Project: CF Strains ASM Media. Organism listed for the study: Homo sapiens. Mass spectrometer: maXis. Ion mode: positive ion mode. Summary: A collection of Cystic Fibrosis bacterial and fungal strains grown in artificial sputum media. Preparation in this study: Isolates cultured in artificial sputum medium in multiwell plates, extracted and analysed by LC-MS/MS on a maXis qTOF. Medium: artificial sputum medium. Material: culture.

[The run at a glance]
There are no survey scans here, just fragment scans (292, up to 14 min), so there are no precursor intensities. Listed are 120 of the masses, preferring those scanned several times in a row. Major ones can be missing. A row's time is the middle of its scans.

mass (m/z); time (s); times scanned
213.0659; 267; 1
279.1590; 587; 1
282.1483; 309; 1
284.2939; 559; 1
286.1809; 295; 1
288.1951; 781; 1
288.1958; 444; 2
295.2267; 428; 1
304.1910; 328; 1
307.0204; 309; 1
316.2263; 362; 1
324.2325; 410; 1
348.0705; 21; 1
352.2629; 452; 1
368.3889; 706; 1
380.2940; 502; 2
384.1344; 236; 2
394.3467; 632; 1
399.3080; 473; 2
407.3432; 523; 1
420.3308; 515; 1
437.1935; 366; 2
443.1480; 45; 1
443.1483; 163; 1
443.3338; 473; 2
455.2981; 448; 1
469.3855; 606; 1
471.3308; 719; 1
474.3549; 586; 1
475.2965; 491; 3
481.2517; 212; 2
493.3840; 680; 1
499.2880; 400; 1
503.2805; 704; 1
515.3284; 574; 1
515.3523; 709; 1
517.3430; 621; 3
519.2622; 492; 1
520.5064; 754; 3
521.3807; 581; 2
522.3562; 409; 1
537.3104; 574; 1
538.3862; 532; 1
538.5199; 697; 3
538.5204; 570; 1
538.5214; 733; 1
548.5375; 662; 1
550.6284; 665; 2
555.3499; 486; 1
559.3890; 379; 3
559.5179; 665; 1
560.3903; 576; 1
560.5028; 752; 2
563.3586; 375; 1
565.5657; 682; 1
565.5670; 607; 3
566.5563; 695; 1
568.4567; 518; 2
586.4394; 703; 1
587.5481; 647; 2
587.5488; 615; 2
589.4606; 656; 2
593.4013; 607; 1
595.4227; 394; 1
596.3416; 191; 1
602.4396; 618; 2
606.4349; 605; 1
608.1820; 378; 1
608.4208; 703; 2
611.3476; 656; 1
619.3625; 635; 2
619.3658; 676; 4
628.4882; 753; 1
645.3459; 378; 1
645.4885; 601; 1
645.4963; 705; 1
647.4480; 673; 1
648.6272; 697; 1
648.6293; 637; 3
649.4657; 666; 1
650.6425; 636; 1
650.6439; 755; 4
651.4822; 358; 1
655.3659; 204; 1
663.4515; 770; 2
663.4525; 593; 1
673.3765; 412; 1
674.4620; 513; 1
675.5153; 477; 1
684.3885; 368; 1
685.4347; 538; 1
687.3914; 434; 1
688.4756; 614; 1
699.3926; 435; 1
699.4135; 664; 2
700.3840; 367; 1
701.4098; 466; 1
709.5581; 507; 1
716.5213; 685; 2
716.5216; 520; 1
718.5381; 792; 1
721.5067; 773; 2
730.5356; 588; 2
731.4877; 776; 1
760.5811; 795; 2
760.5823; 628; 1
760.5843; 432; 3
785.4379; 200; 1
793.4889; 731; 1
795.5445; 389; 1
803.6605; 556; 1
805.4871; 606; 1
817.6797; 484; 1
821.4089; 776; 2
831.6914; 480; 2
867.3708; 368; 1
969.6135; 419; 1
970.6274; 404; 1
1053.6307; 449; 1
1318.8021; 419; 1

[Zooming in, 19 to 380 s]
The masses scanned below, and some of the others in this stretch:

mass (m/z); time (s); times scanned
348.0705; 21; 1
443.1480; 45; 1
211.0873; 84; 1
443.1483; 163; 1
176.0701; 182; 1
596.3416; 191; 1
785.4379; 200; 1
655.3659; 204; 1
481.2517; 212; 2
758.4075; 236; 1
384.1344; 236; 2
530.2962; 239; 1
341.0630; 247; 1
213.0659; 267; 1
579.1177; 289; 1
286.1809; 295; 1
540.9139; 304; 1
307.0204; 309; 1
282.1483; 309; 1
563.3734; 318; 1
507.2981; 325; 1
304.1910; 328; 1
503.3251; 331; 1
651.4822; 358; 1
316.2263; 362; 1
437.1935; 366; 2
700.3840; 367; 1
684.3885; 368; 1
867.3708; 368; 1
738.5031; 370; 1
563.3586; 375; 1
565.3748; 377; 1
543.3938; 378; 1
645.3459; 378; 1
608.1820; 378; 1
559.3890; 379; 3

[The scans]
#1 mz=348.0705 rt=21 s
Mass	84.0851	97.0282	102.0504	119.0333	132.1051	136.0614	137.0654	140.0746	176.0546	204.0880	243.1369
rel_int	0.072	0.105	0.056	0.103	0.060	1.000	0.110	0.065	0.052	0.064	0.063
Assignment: [M+H]+ of C10H14N5O7P, probably adenosine 5'-monophosphate, Nc1ncnc2c1ncn2C1OC(COP(=O)(O)O)C(O)C1O. Likely class: Purine nucleotides.
Annotated peaks: 97.0282 C5H5O2+ | 119.0333 C4H7O4+
Candidates for C10H14N5O7P [M+H]+, with the chance of each: adenosine 5'-monophosphate, Nc1ncnc2c1ncn2C1OC(COP(=O)(O)O)C(O)C1O 77% | 2'-Adenylic acid, Nc1ncnc2c1ncn2C1OC(CO)C(O)C1OP(=O)(O)O 5% | 3'-AMP, Nc1ncnc2c1ncn2C1OC(CO)C(OP(=O)(O)O)C1O 3% | not listed 15%

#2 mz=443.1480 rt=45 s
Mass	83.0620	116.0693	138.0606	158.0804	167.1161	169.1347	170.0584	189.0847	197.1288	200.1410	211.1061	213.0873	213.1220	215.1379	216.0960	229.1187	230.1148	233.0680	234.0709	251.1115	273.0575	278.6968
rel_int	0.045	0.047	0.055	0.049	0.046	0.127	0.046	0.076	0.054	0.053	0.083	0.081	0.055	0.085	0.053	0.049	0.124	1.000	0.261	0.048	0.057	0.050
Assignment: [2M+Na]+ of C13H10N2O, probably Pyocyanin, C[n+]1c2ccccc2nc2c([O-])cccc21. Likely class: Diazanaphthalenes. Another ion of the same compound would help confirm this.
Annotated peaks: 170.0584 C9H9NNaO+ | 233.0680 C13H10N2NaO+

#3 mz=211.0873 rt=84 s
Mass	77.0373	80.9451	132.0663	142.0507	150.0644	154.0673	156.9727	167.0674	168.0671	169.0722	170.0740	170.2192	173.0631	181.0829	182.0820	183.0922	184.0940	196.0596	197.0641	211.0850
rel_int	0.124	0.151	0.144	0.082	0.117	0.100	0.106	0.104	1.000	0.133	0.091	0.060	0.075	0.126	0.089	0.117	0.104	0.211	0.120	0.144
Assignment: Ion C13H11N2O+, likely [M+H]+ of C13H10N2O; structure open.

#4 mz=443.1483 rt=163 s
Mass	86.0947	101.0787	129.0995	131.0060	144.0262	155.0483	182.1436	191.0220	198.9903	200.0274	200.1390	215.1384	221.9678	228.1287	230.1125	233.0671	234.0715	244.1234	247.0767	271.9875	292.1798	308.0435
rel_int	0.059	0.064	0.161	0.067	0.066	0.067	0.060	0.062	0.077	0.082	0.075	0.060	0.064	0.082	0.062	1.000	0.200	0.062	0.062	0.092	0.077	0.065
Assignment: Best ion formula, uncertain: C26H20N4NaO2+. Another ion of the same compound would help confirm this.
Annotated peaks: 155.0483 C11H7O+ | 233.0671 C13H10N2NaO+ | 247.0767 C17H11O2+

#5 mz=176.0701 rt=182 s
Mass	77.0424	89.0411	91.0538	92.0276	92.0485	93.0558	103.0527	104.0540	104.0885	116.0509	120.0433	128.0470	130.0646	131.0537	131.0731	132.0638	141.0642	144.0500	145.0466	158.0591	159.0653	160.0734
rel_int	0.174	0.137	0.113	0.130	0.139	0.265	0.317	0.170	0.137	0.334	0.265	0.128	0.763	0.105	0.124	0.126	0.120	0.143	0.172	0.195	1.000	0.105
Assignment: Ion C10H10NO2+, likely [M+H]+ of C10H9NO2; structure open. Much of the strong signal is not assigned to this ion.

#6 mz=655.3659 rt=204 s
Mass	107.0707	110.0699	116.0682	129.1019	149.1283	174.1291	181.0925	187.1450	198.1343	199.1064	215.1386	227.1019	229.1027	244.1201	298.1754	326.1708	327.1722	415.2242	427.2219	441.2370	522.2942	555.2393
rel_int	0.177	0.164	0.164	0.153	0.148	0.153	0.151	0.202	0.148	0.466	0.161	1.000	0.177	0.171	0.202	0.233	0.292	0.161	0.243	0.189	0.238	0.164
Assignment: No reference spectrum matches. No confident formula. Low-mass fragments fit 107.0707 C4H11O3+.

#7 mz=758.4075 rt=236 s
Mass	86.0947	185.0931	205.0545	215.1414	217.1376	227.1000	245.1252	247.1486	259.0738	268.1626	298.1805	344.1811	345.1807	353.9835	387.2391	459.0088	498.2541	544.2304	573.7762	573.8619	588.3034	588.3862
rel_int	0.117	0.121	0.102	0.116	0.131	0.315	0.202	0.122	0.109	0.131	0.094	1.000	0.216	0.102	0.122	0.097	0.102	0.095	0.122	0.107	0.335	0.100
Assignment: Ion C37H56N7O10+, likely [M+H]+ of C37H55N7O10; structure open. This scan alone may not settle the call.
Annotated peaks: 185.0931 C8H13N2O3+ | 245.1252 C9H17N4O4+ | 247.1486 C19H19+ | 268.1626 C8H22N5O5+ | 298.1805 C19H24NO2+ | 544.2304 C27H34N3O9+
Candidates for C37H55N7O10 [M+H]+, with the chance of each: CC(NC(=O)C(N)C(C)C)C(=O)N1CCCC1C(=O)NC(Cc1ccccc1)C(=O)N1CCCC1C(=O)NC(CCC(=O)O)C(=O)NC(C(=O)O)C(C)C (in silico) 16% | not listed 84%

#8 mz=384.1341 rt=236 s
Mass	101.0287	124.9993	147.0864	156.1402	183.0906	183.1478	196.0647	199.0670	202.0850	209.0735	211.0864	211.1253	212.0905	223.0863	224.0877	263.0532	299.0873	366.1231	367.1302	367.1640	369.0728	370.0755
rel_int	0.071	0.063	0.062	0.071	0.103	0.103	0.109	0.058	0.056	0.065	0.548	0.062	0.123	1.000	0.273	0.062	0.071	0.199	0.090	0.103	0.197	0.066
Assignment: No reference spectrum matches. Formula candidates: C18H21F3N3OS+, score 0.85. Top candidate: [M+H]+ of C18H20F3N3OS. If C18H21F3N3OS+: peaks explained: 366.1231 C18H19F3N3S+, 223.0863 C14H11N2O+, 211.0864 C13H11N2O+, 209.0735 C10H13N2OS+, 202.0850 C10H11F3N+, 183.1478 C10H19N2O+, 183.0906 C12H11N2+, 124.9993 C2H3F2N2S+. Mass differences fit H2O to 366.1231.

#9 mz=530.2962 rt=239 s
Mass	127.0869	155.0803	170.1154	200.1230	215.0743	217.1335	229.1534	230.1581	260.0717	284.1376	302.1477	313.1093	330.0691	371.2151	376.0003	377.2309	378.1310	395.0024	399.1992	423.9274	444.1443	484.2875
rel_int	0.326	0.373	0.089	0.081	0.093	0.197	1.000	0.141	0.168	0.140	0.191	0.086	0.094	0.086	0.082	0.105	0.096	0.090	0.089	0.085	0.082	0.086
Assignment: Best ion formula, uncertain: C27H40N5O6+.
Annotated peaks: 127.0869 C6H11N2O+ | 217.1335 C13H17N2O+ | 260.0717 C17H10NO2+ | 313.1093 C18H17O5+ | 371.2151 C18H31N2O6+
Candidates for C27H39N5O6 [M+H]+, with the chance of each: CCC(C)C(NC(=O)C1CCCN1C(=O)C(Cc1ccccc1)NC(=O)C1CCCN1C(=O)CN)C(=O)O 8% | CC(C)CC(NC(=O)C1CCCN1C(=O)C(Cc1ccccc1)NC(=O)C1CCCN1C(=O)CN)C(=O)O 5% | CC=C(NC(=O)C(C)N)C(=O)NC(Cc1ccccc1)C(=O)N1CCCC1C(=O)NC(CC(C)C)C(=O)O (in silico) 4% | not listed 83%

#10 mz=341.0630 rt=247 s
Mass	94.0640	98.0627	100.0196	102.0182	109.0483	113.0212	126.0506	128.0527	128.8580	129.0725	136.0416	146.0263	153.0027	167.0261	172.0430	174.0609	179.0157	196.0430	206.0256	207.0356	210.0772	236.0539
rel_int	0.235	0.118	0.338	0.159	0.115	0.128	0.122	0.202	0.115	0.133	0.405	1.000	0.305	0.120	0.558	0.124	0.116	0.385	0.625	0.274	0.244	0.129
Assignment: Best ion formula, uncertain: C14H17N2O4S2+.
Annotated peaks: 94.0640 C6H8N+ | 102.0182 C3H4NO3+ | 109.0483 C3H9O4+ | 128.0527 C6H10NS+ | 129.0725 C7H13S+ | 136.0416 C4H10NO2S+ | 146.0263 C5H8NO2S+ | 153.0027 C4H9O2S2+ | 167.0261 C7H7N2OS+ | 172.0430 C7H10NO2S+ | 179.0157 C9H7O2S+ | 196.0430 C9H10NO2S+ | 206.0256 C10H8NO2S+ | 210.0772 C10H12NO4+

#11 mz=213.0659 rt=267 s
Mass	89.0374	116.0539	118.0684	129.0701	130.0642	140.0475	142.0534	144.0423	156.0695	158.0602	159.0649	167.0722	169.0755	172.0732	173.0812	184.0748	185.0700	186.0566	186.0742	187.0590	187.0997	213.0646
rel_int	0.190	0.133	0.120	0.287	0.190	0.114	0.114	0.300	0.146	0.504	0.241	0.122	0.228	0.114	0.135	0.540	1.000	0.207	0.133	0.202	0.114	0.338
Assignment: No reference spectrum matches. No confident formula. Mass differences fit CO to 185.0700, CO2 to 169.0755. Low-mass fragments fit 129.0701 C10H9+.

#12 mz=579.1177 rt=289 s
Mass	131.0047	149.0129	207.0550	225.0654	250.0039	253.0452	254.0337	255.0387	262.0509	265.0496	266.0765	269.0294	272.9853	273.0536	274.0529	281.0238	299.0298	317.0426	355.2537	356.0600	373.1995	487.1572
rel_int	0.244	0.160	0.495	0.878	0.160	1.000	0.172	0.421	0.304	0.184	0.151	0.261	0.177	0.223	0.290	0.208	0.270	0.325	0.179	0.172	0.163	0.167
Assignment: Best ion formula, uncertain: C27H23N4O9S+. This scan alone may not settle the call.
Annotated peaks: 274.0529 C14H12NO3S+ | 356.0600 C18H14NO5S+ | 487.1572 C26H23N4O6+

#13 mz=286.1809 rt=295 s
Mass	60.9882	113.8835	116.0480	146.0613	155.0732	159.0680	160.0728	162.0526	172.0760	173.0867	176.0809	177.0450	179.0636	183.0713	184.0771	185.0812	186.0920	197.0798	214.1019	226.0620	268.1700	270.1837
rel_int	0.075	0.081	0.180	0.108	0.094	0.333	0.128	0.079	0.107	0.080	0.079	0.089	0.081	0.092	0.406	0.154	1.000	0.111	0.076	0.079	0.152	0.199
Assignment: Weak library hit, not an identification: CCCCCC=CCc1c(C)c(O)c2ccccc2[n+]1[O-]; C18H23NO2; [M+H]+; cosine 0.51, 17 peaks. Formula candidates: C18H24NO2+, score 0.94. Top candidate: [M+H]+ of C18H23NO2. If C18H24NO2+: assigned product ions: 268.1700 C18H22NO+, 186.0920 C12H12NO+, 184.0771 C12H10NO+, 172.0760 C11H10NO+, 146.0613 C9H8NO+. Mass differences fit H2O to 268.1700.

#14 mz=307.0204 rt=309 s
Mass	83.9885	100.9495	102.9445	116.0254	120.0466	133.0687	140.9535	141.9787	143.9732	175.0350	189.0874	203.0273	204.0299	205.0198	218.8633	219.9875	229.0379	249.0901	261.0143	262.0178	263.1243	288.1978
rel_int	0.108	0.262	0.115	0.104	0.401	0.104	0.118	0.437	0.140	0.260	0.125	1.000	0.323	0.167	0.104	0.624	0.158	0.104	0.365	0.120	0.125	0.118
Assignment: Ion C13H11N2O3S2+, likely [M+H]+ of C13H10N2O3S2; structure open.

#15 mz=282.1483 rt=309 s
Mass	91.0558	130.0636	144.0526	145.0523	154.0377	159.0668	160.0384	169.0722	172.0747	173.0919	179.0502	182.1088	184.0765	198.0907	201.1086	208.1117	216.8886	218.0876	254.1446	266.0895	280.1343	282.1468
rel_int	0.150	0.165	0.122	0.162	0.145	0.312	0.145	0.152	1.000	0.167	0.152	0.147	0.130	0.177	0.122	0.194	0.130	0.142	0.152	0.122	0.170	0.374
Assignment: Best ion formula, uncertain: C18H20NO2+.
Annotated peaks: 160.0384 C9H6NO2+ | 172.0747 C11H10NO+ | 179.0502 C13H7O+ | 184.0765 C12H10NO+ | 198.0907 C13H12NO+ | 208.1117 C15H14N+ | 282.1468 precursor
Candidates for C18H19NO2 [M+H]+, with the chance of each: 2-(3-oxonona-4,6-dienyl)-1H-quinolin-4-one, CCC=CC=CC(=O)CCc1cc(=O)c2ccccc2[nH]1 10% | not listed 90%

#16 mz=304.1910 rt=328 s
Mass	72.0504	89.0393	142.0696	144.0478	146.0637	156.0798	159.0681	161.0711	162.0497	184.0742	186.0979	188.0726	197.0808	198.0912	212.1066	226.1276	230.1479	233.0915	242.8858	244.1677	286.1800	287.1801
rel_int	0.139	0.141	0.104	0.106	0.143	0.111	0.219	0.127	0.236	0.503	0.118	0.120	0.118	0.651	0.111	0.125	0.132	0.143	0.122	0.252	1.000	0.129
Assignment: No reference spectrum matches. Formula candidates: C18H26NO3+, score 0.80. Top candidate: [M+H]+ of C18H25NO3. If C18H26NO3+: fragment formulas: 286.1800 C18H24NO2+, 244.1677 C16H22NO+, 156.0798 C11H10N+, 89.0393 C7H5+. Mass differences fit H2O to 286.1800.

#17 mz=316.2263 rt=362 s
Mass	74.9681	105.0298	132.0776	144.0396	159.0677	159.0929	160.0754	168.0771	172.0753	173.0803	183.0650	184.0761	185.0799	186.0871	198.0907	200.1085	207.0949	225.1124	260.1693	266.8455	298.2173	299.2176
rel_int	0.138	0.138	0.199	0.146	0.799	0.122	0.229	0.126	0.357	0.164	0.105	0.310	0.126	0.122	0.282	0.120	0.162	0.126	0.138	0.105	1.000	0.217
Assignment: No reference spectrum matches. Formula candidates: C20H30NO2+, score 0.88. Top candidate: [M+H]+ of C20H29NO2. If C20H30NO2+: assigned ions: 298.2173 C20H28NO+, 200.1085 C13H14NO+, 172.0753 C11H10NO+, 160.0754 C10H10NO+. Mass differences fit H2O to 298.2173.

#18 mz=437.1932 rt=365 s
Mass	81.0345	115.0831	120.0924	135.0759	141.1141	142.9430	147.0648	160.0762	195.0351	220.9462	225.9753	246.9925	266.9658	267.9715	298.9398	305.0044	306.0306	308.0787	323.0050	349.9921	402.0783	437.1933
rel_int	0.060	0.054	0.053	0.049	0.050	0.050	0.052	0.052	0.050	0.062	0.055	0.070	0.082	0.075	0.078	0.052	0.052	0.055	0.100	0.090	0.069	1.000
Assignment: Best ion formula, uncertain: C24H30NaO6+. This scan alone may not settle the call.

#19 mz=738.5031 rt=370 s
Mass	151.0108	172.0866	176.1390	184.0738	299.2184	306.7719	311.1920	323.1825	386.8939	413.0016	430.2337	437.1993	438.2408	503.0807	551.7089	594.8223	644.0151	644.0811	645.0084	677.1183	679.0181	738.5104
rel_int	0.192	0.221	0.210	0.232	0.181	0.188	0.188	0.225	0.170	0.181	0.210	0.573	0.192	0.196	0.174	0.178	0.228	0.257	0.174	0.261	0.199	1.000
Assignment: Best ion formula, uncertain: C41H73NO8P+. This scan alone may not settle the call.

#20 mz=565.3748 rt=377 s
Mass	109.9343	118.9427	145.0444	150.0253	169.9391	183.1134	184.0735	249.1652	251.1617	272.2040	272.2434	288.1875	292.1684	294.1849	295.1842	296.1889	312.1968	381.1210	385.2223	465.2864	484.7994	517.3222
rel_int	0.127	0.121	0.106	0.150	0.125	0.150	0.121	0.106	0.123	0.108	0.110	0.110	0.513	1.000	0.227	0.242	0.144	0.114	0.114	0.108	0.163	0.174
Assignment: Best ion formula, uncertain: C36H50N2NaO2+. Another ion of the same compound would help confirm this.
Annotated peaks: 249.1652 C19H21+ | 312.1968 C20H26NO2+ | 385.2223 C24H30N2NaO+ | 465.2864 C30H38N2NaO+

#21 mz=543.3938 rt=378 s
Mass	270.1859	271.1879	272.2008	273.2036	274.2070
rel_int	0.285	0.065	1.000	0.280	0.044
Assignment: Best ion formula, uncertain: C36H51N2O2+.
Annotated peaks: 270.1859 C18H24NO+ | 272.2008 C18H26NO+

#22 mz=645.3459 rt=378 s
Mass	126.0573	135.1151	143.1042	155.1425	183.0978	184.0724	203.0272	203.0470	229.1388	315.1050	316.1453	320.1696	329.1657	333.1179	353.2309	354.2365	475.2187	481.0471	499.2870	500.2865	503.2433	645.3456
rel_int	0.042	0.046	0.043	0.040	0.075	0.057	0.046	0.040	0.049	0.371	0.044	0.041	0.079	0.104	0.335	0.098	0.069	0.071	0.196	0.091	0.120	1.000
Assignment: Ion C30H54NaO13+, likely [M+Na]+ of C30H54O13; structure open.
Annotated peaks: 155.1425 C10H19O+ | 183.0978 C8H16NaO3+ | 499.2870 C24H44NaO9+ | 503.2433 C22H40NaO11+ | 645.3456 precursor
Candidates for C30H54O13 [M+Na]+, with the chance of each: CCCCCCCC(CC(=O)OC(CCCCC)CC(=O)O)OC1OC(C)C(O)C(O)C1OC1OC(C)C(O)C(O)C1O 43% | CCCCCCC(CC(=O)O)OC(=O)CC(CCCCCC)OC1OC(C)C(O)C(O)C1OC1OC(C)C(O)C(O)C1O 9% | CCCCCCCC(CC(=O)O)OC(=O)CC(CCCCC)OC1OC(C)C(O)C(O)C1OC1OC(C)C(O)C(O)C1O 8% | not listed 40%

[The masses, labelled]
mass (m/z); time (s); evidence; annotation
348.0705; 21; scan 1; likely adenosine 5'-monophosphate, C10H14N5O7P [M+H]+
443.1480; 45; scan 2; likely Pyocyanin, C13H10N2O [2M+Na]+
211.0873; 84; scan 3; probably C13H10N2O [M+H]+
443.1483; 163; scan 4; tentatively C26H20N4NaO2+
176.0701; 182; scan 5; probably C10H9NO2 [M+H]+ (the spectrum may be mixed)
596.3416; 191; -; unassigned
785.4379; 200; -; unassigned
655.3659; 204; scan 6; unassigned
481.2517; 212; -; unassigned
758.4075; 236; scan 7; probably C37H55N7O10 [M+H]+
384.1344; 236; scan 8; unassigned
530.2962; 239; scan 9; tentatively C27H40N5O6+
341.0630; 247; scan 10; tentatively C14H17N2O4S2+
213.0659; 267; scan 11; unassigned
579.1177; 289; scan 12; tentatively C27H23N4O9S+
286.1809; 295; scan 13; unassigned
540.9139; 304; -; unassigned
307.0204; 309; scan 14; probably C13H10N2O3S2 [M+H]+
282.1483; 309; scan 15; tentatively C18H20NO2+
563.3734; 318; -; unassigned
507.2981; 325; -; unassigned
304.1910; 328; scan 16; unassigned
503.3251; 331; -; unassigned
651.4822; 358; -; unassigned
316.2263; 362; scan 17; unassigned
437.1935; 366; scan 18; tentatively C24H30NaO6+
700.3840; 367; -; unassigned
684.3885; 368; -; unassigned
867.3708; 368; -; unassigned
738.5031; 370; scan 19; tentatively C41H73NO8P+
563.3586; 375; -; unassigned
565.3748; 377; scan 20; tentatively C36H50N2NaO2+
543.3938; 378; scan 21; tentatively C36H51N2O2+
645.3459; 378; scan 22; probably C30H54O13 [M+Na]+
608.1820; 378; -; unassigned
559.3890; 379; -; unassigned